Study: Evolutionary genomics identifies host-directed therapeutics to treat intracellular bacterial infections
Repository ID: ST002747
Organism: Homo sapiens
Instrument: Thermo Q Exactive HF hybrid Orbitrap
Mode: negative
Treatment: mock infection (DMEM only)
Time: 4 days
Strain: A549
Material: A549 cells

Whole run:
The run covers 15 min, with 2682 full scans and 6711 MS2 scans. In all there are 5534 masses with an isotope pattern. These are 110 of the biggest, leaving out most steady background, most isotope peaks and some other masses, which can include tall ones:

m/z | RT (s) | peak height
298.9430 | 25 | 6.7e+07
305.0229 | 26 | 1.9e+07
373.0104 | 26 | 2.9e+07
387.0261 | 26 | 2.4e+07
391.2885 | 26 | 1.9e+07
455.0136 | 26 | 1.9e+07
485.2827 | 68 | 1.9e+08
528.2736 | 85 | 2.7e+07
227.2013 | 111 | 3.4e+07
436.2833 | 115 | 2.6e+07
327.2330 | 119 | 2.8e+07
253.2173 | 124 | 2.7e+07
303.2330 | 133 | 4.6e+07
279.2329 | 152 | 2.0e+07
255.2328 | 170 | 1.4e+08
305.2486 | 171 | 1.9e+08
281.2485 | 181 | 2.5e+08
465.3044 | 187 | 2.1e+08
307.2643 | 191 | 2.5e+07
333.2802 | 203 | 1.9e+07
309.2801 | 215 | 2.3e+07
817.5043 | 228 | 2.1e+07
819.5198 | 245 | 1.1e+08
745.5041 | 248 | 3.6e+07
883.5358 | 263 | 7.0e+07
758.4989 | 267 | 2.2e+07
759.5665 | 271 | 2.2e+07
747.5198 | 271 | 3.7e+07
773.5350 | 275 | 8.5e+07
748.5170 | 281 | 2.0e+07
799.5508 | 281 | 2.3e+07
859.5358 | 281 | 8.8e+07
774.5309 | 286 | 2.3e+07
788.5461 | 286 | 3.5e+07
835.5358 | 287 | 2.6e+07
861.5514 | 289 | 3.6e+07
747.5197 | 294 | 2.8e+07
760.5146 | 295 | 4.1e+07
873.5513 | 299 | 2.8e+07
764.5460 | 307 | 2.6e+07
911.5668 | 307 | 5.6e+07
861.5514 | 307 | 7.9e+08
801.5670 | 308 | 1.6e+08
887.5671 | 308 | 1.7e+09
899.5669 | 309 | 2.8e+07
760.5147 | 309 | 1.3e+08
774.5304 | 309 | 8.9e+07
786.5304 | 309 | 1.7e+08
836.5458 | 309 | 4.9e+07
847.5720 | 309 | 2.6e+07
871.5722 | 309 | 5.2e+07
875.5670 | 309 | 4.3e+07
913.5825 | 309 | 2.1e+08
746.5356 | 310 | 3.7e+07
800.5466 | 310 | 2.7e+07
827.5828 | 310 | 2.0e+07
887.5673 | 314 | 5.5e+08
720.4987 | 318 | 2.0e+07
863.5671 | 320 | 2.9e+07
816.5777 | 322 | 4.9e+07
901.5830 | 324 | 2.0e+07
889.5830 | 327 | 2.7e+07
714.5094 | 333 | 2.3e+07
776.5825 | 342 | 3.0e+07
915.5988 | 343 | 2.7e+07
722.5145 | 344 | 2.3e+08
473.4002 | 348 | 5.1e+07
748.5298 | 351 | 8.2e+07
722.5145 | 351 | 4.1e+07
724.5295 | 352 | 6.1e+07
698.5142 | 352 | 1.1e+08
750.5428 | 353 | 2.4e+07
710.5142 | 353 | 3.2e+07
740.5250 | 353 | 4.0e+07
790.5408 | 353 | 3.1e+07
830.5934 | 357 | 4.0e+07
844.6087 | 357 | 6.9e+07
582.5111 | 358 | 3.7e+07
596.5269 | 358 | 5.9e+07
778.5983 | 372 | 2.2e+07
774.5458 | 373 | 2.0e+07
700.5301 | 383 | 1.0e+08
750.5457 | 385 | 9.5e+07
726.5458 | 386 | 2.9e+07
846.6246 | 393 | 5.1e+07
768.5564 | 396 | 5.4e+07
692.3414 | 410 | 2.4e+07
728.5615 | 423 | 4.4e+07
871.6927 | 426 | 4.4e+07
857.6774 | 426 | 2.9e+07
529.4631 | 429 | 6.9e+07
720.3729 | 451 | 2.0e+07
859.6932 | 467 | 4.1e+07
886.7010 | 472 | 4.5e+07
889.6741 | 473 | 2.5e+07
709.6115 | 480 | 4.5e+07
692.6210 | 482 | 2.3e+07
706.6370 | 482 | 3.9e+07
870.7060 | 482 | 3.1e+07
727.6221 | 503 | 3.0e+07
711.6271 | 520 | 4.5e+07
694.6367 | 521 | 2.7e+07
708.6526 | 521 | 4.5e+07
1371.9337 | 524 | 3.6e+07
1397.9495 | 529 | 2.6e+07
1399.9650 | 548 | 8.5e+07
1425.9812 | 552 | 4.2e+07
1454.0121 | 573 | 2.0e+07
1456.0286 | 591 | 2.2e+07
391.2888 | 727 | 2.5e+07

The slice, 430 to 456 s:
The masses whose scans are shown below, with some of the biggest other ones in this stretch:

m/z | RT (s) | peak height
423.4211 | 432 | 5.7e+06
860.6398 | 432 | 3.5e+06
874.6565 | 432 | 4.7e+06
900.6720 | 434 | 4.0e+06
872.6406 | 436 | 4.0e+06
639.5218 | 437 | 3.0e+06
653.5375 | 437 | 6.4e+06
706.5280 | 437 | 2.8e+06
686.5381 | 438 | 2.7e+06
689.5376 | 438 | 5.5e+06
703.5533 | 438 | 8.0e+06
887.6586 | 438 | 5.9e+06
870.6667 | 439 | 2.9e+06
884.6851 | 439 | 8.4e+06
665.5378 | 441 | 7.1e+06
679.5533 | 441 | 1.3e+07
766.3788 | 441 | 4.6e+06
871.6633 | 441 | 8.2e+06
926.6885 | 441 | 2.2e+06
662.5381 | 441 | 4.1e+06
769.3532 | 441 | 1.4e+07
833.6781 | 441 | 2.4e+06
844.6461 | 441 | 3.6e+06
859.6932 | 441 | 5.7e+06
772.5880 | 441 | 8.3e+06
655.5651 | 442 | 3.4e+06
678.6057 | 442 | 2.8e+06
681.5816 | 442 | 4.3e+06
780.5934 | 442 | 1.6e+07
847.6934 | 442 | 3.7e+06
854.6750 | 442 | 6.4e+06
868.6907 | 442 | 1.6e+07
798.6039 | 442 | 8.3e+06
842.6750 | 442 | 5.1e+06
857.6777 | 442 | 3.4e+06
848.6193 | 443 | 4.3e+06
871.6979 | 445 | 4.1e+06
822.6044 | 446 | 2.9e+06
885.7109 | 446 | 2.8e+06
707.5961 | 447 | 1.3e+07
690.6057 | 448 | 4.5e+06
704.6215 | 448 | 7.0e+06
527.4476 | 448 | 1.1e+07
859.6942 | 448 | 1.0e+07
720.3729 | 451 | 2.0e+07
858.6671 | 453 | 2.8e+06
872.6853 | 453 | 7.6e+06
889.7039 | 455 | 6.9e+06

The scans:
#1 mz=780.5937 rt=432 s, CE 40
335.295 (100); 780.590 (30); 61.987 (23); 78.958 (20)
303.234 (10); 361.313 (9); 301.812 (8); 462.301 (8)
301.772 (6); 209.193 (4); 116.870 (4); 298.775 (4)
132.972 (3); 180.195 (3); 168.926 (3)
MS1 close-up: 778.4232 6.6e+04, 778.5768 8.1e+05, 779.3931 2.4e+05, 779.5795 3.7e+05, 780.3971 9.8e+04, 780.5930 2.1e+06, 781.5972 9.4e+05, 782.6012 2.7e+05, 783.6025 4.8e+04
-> Ion formula probably C45H83NO7P-. This scan alone may not settle the call. Confidence 0.89.
Fragment ions:
335.295 C22H39O2-
780.590 C45H83NO7P- (precursor)

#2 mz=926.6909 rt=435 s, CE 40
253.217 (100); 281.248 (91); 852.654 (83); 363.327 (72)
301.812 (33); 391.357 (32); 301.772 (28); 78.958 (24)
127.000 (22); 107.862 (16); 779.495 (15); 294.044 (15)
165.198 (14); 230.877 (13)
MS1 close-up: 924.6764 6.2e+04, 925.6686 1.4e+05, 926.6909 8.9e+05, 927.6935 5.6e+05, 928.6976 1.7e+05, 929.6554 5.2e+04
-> Likely formula C50H94NO8P ([M+CH3COO]-, ion C52H97NO10P-). Confidence 0.91. Likely class: Glycerophospholipids.
Fragment ions:
78.958 O3P-
253.217 C16H29O2-
281.248 C18H33O2-
294.044 C17H11O3P-•
363.327 C24H43O2-
391.357 C26H47O2-

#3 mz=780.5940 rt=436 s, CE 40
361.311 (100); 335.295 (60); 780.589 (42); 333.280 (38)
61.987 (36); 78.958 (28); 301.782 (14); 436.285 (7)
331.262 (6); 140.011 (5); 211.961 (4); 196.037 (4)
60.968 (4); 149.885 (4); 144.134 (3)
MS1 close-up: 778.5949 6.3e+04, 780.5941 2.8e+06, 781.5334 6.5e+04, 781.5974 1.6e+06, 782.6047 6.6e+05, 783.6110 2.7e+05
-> The ion is C45H83NO7P-. Confidence 0.91.
Fragment ions:
196.037 C5H11NO5P-
333.280 C22H37O2-
335.295 C22H39O2-
361.311 C24H41O2-
780.589 C45H83NO7P- (precursor)

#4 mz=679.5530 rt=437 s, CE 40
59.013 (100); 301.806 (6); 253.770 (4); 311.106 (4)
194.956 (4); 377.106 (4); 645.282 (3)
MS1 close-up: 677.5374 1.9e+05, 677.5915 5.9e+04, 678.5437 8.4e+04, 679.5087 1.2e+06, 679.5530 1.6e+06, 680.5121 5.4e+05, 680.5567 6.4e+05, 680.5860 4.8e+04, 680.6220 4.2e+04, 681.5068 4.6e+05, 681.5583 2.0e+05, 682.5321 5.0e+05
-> Ion formula probably C41H75O7-.

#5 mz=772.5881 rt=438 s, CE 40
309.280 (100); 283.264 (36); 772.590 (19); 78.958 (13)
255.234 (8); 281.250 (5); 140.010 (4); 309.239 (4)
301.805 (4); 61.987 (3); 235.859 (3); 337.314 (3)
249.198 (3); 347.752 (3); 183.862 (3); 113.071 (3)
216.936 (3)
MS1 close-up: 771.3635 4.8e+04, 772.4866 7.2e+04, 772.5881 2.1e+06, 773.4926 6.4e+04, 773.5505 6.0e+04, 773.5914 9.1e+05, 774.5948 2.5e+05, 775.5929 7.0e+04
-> Lipid: PE 18:0_20:1 (C43H84NO8P, [M-H]-).
Fragment ions:
255.234 C16H31O2-
283.264 C18H35O2-
309.280 C20H37O2-
772.590 C43H83NO8P- (precursor)

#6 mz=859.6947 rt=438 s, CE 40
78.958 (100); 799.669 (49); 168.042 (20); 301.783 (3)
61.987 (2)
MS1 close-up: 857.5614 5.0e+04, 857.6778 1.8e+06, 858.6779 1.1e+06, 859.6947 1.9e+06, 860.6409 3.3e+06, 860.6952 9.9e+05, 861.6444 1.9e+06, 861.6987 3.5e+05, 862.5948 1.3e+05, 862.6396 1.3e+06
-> Lipid: SM 42:1;O2 (C47H95N2O6P, [M+HCOO]-).
Fragment ions:
168.042 C4H11NO4P-
799.669 C46H92N2O6P- loss of C2H4O2

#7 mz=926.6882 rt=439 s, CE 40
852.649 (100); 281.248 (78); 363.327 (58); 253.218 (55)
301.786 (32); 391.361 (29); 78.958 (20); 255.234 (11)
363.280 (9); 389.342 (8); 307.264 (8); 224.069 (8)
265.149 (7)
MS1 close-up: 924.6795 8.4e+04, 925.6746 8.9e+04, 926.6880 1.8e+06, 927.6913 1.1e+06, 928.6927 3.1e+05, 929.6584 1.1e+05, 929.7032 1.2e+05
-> [M+CH3COO]- of PC 18:1_24:2, C50H94NO8P (rule-based lipid annotation).
Fragment ions:
224.069 C7H15NO5P-
253.218 C16H29O2-
281.248 C18H33O2-
307.264 C20H35O2-
363.327 C24H43O2-
389.342 C26H45O2-
852.649 C49H91NO8P- loss of C3H6O2

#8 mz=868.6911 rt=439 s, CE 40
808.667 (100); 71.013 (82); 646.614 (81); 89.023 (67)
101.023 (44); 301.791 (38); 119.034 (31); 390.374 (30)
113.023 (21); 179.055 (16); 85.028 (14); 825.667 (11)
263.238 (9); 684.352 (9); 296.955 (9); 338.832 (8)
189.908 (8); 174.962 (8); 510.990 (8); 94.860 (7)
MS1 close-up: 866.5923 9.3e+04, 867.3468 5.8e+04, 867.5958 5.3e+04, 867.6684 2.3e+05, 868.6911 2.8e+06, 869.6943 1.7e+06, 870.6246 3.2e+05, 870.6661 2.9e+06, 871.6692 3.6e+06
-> Likely formula C48H91NO8 ([M+CH3COO]-, ion C50H94NO10-). Confidence 0.97.
Fragment ions:
113.023 C5H5O3-
119.034 C4H7O4-
179.055 C6H11O6-
263.238 C18H31O-
390.374 C26H48NO-
646.614 C42H80NO3-
808.667 C48H90NO8- loss of C2H4O2
825.667 C48H91NO9-•

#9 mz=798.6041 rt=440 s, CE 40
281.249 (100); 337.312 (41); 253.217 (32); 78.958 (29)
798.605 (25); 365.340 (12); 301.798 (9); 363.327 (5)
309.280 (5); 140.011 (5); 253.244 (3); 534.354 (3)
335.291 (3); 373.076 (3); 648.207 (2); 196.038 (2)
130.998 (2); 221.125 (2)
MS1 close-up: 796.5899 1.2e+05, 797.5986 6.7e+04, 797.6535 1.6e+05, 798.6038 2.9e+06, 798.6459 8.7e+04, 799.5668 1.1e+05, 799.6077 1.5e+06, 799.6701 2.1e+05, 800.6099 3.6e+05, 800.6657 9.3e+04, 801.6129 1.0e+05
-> PE 18:1_22:1, C45H86NO8P, [M-H]-; phosphatidylethanolamine by its class-specific fragments.
Fragment ions:
253.217 C16H29O2-
281.249 C18H33O2-
309.280 C20H37O2-
337.312 C22H41O2-
363.327 C24H43O2-
798.605 C45H85NO8P- (precursor)

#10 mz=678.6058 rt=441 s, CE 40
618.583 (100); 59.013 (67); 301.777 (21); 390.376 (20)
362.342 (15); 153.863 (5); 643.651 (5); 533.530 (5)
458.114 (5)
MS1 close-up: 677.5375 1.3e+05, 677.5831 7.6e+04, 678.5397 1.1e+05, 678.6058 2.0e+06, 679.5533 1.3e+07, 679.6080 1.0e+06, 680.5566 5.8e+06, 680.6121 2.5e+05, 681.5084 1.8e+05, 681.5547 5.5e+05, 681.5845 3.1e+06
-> Ion formula probably C42H80NO5-. This scan alone may not settle the call. Confidence 0.89.
Fragment ions:
362.342 C24H44NO-
533.530 C36H69O2- loss of C6H11NO3
618.583 C40H76NO3- loss of C2H4O2

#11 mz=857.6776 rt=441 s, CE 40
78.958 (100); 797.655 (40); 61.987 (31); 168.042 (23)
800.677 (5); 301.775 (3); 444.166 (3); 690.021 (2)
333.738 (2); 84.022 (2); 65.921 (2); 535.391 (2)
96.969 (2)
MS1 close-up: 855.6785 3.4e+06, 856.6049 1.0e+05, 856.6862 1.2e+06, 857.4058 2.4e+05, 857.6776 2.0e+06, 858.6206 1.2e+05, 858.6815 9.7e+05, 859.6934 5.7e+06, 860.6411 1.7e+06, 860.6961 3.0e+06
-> Lipid: SM 42:2;O2 (C47H93N2O6P, [M+HCOO]-).
Fragment ions:
168.042 C4H11NO4P-
797.655 C46H90N2O6P- loss of C2H4O2

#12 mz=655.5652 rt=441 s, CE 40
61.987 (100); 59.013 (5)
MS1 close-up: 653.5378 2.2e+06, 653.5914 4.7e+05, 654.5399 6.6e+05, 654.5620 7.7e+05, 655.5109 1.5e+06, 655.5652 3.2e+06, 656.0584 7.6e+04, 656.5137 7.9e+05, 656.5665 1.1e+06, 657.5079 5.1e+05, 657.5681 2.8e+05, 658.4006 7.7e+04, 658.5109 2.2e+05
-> Likely inorganic or metal-containing ion. Confidence 0.65.

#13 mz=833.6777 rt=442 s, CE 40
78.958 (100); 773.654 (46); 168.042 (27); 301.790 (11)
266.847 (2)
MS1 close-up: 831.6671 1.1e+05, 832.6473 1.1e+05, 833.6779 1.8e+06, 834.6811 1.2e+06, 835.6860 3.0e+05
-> [M+HCOO]- of SM 40:0;O2, C45H93N2O6P (rule-based lipid annotation).
Fragment ions:
168.042 C4H11NO4P-
773.654 C44H90N2O6P- loss of C2H4O2

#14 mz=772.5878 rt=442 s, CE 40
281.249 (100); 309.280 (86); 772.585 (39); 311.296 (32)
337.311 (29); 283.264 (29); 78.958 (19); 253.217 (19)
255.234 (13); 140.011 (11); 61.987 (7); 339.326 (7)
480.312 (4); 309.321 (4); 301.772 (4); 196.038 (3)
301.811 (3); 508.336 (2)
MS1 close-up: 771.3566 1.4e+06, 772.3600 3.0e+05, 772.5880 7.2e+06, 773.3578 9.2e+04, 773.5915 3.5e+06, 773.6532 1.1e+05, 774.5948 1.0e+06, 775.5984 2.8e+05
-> phosphatidylethanolamine; PE 38:1; C43H84NO8P; [M-H]-.
Fragment ions:
140.011 C2H7NO4P-
253.217 C16H29O2-
255.234 C16H31O2-
281.249 C18H33O2-
283.264 C18H35O2-
309.280 C20H37O2-
311.296 C20H39O2-
337.311 C22H41O2-
339.326 C22H43O2-
772.585 C43H83NO8P- (precursor)

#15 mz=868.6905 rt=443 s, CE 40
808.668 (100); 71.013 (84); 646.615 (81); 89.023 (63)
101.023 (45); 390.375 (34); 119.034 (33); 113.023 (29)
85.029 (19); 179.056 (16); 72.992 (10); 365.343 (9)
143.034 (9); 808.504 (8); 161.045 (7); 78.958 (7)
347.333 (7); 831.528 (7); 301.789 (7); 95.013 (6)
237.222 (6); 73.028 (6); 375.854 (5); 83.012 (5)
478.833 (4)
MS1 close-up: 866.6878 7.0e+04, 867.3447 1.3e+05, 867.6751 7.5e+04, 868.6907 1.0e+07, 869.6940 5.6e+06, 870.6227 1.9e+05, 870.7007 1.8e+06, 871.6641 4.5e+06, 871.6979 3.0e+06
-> Likely formula C48H91NO8 ([M+CH3COO]-, ion C50H94NO10-). Confidence 0.99.
Fragment ions:
85.029 C4H5O2-
95.013 C5H3O2-
119.034 C4H7O4-
143.034 C6H7O4-
161.045 C6H9O5-
179.056 C6H11O6-
237.222 C16H29O-
365.343 C24H45O2-
390.375 C26H48NO-
646.615 C42H80NO3-
808.668 C48H90NO8- loss of C2H4O2

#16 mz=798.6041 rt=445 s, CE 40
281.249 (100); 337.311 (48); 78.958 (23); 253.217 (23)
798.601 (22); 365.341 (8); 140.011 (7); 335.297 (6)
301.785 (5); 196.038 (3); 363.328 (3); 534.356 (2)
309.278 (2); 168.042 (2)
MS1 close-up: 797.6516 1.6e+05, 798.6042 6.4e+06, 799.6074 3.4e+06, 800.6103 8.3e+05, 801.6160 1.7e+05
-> The fragments point to phosphatidylethanolamine: PE 18:1_22:1, C45H86NO8P, [M-H]-.
Fragment ions:
140.011 C2H7NO4P-
253.217 C16H29O2-
281.249 C18H33O2-
337.311 C22H41O2-
798.601 C45H85NO8P- (precursor)

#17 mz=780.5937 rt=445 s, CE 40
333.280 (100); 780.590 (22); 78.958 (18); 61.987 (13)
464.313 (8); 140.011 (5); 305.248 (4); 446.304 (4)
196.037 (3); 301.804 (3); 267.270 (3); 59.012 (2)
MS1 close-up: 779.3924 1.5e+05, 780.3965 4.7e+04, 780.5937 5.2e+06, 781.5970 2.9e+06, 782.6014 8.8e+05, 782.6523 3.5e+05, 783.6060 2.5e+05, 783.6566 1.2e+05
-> The ion is C45H83NO7P-. Confidence 0.99. Likely class: Glycerophospholipids.
Fragment ions:
140.011 C2H7NO4P-
333.280 C22H37O2-
780.590 C45H83NO7P- (precursor)

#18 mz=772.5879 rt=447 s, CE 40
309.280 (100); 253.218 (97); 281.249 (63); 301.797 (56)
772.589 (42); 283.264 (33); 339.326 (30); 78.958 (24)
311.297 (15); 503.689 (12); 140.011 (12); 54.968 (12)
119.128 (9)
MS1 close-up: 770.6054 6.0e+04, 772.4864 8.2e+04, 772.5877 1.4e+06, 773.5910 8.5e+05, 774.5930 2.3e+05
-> PE 38:1, C43H84NO8P, [M-H]-; phosphatidylethanolamine by its class-specific fragments.
Fragment ions:
140.011 C2H7NO4P-
253.218 C16H29O2-
281.249 C18H33O2-
283.264 C18H35O2-
309.280 C20H37O2-
339.326 C22H43O2-
772.589 C43H83NO8P- (precursor)

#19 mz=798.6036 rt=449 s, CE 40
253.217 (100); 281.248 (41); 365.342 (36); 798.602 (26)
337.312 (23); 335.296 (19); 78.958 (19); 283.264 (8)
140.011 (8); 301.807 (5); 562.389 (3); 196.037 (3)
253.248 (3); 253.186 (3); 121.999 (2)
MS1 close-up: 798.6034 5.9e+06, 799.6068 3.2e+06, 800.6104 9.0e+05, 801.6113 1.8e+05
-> Lipid: PE 40:2 (C45H86NO8P, [M-H]-).
Fragment ions:
140.011 C2H7NO4P-
253.217 C16H29O2-
281.248 C18H33O2-
283.264 C18H35O2-
335.296 C22H39O2-
337.312 C22H41O2-
365.342 C24H45O2-
798.602 C45H85NO8P- (precursor)

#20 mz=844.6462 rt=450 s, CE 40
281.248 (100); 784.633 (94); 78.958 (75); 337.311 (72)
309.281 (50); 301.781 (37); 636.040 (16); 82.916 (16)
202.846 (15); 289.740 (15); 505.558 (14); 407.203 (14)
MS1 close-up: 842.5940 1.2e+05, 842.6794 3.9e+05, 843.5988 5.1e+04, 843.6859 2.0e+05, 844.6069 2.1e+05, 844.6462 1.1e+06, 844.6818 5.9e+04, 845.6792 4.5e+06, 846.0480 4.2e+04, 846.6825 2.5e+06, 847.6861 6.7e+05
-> Appears at about the same time as scan 8, and the two masses fit one molecule, C48H91NO8, as [M+CH3COO]- there and [M+Cl]- here. Going by this scan only: Ion formula probably C47H91NO9P-. Confidence 0.66.
Fragment ions:
78.958 O3P-
281.248 C18H33O2-
337.311 C22H41O2-

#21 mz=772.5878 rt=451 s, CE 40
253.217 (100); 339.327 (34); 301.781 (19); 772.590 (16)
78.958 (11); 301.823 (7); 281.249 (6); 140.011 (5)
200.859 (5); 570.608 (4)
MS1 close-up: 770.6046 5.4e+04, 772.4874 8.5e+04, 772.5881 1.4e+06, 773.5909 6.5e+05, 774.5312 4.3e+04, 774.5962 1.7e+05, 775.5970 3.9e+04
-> Lipid: PE 16:1_22:0 (C43H84NO8P, [M-H]-). Chain lengths come from the fragments; sn-positions and double-bond positions are open.
Fragment ions:
78.958 O3P-
140.011 C2H7NO4P-
253.217 C16H29O2-
281.249 C18H33O2-
339.327 C22H43O2-
772.590 C43H83NO8P- (precursor)

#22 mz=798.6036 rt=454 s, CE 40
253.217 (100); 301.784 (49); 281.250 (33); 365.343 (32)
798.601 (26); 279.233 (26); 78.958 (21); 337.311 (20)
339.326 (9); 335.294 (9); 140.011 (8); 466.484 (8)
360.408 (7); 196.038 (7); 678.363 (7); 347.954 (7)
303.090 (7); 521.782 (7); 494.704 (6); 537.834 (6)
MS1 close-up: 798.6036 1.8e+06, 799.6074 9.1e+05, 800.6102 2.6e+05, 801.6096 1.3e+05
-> PE 40:2, C45H86NO8P, [M-H]-; phosphatidylethanolamine by its class-specific fragments. Only the total of carbons and double bonds is known.
Fragment ions:
78.958 O3P-
140.011 C2H7NO4P-
196.038 C5H11NO5P-
253.217 C16H29O2-
279.233 C18H31O2-
337.311 C22H41O2-
339.326 C22H43O2-
365.343 C24H45O2-
798.601 C45H85NO8P- (precursor)

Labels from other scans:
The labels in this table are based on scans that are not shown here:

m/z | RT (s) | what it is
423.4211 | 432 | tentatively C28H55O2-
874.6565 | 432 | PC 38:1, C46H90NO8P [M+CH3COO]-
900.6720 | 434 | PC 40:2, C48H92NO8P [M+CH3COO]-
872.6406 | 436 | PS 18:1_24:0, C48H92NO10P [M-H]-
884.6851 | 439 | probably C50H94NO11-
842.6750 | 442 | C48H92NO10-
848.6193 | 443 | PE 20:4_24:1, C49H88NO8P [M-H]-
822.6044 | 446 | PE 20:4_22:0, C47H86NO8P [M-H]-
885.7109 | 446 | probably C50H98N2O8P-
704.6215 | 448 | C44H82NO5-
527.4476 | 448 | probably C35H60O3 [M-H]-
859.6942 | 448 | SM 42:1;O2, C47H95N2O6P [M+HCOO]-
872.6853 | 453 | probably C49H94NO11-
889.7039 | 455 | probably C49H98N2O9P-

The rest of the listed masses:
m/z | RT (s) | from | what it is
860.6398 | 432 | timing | probably [M+HCOO]- of the molecule that gives 874.6565 (PC 38:1)
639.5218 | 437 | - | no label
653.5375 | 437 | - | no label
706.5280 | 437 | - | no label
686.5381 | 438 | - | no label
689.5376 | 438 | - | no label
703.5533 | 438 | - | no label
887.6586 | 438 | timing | probably [M+NO3]- of the molecule that gives 884.6851 (C48H91NO9)
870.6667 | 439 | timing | probably [M+HCOO]- of the molecule that gives 884.6851 (C48H91NO9)
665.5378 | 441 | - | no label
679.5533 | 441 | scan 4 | tentatively C41H75O7-
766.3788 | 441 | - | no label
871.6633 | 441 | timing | probably [M+NO3]- of the molecule that gives 868.6907 (C48H91NO8)
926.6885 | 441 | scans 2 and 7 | PC 18:1_24:2, C50H94NO8P [M+CH3COO]-
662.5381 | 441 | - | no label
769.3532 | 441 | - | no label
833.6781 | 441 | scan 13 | SM 40:0;O2, C45H93N2O6P [M+HCOO]-
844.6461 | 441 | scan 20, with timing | tentatively C47H91NO9P-, though it may just be [M+Cl]- of the molecule that gives 868.6907 (C48H91NO8)
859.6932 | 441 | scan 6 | SM 42:1;O2, C47H95N2O6P [M+HCOO]-
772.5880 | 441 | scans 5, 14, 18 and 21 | PE 18:0_20:1, C43H84NO8P [M-H]-
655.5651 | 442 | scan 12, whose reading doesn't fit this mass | no label
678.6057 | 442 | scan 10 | tentatively C42H80NO5-
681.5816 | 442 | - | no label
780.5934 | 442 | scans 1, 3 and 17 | tentatively C45H83NO7P-
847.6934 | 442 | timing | probably [M+CH3COO]- of the molecule that gives 833.6781 (SM 40:0;O2)
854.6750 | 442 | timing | probably [M+HCOO]- of the molecule that gives 868.6907 (C48H91NO8)
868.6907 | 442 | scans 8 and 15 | probably C48H91NO8 [M+CH3COO]-
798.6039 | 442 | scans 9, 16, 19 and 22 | PE 18:1_22:1, C45H86NO8P [M-H]-
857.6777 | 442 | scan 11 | SM 42:2;O2, C47H93N2O6P [M+HCOO]-
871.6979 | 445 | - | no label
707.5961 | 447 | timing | probably [M+NO3]- of the molecule that gives 704.6215 (C42H79NO3)
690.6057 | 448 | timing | probably [M+HCOO]- of the molecule that gives 704.6215 (C42H79NO3)
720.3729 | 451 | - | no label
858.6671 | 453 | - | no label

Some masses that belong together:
- At 432 s, 2 masses probably come from one molecule, PC 38:1 (C46H90NO8P): 874.6565 [M+CH3COO]- and 860.6398 [M+HCOO]-.
- At 439 s, 3 masses probably come from one molecule, C48H91NO9: 884.6851 [M+CH3COO]-, 870.6667 [M+HCOO]- and 887.6586 [M+NO3]-.
- At 441 s, 2 masses probably come from one molecule, SM 40:0;O2 (C45H93N2O6P): 833.6781 [M+HCOO]- and 847.6934 [M+CH3COO]-.
- At 442 s, 3 masses probably come from one molecule, C48H91NO8: 868.6907 [M+CH3COO]-, 854.6750 [M+HCOO]- and 871.6633 [M+NO3]-.
- At 448 s, 3 masses probably come from one molecule, C42H79NO3: 704.6215 [M+CH3COO]-, 690.6057 [M+HCOO]- and 707.5961 [M+NO3]-.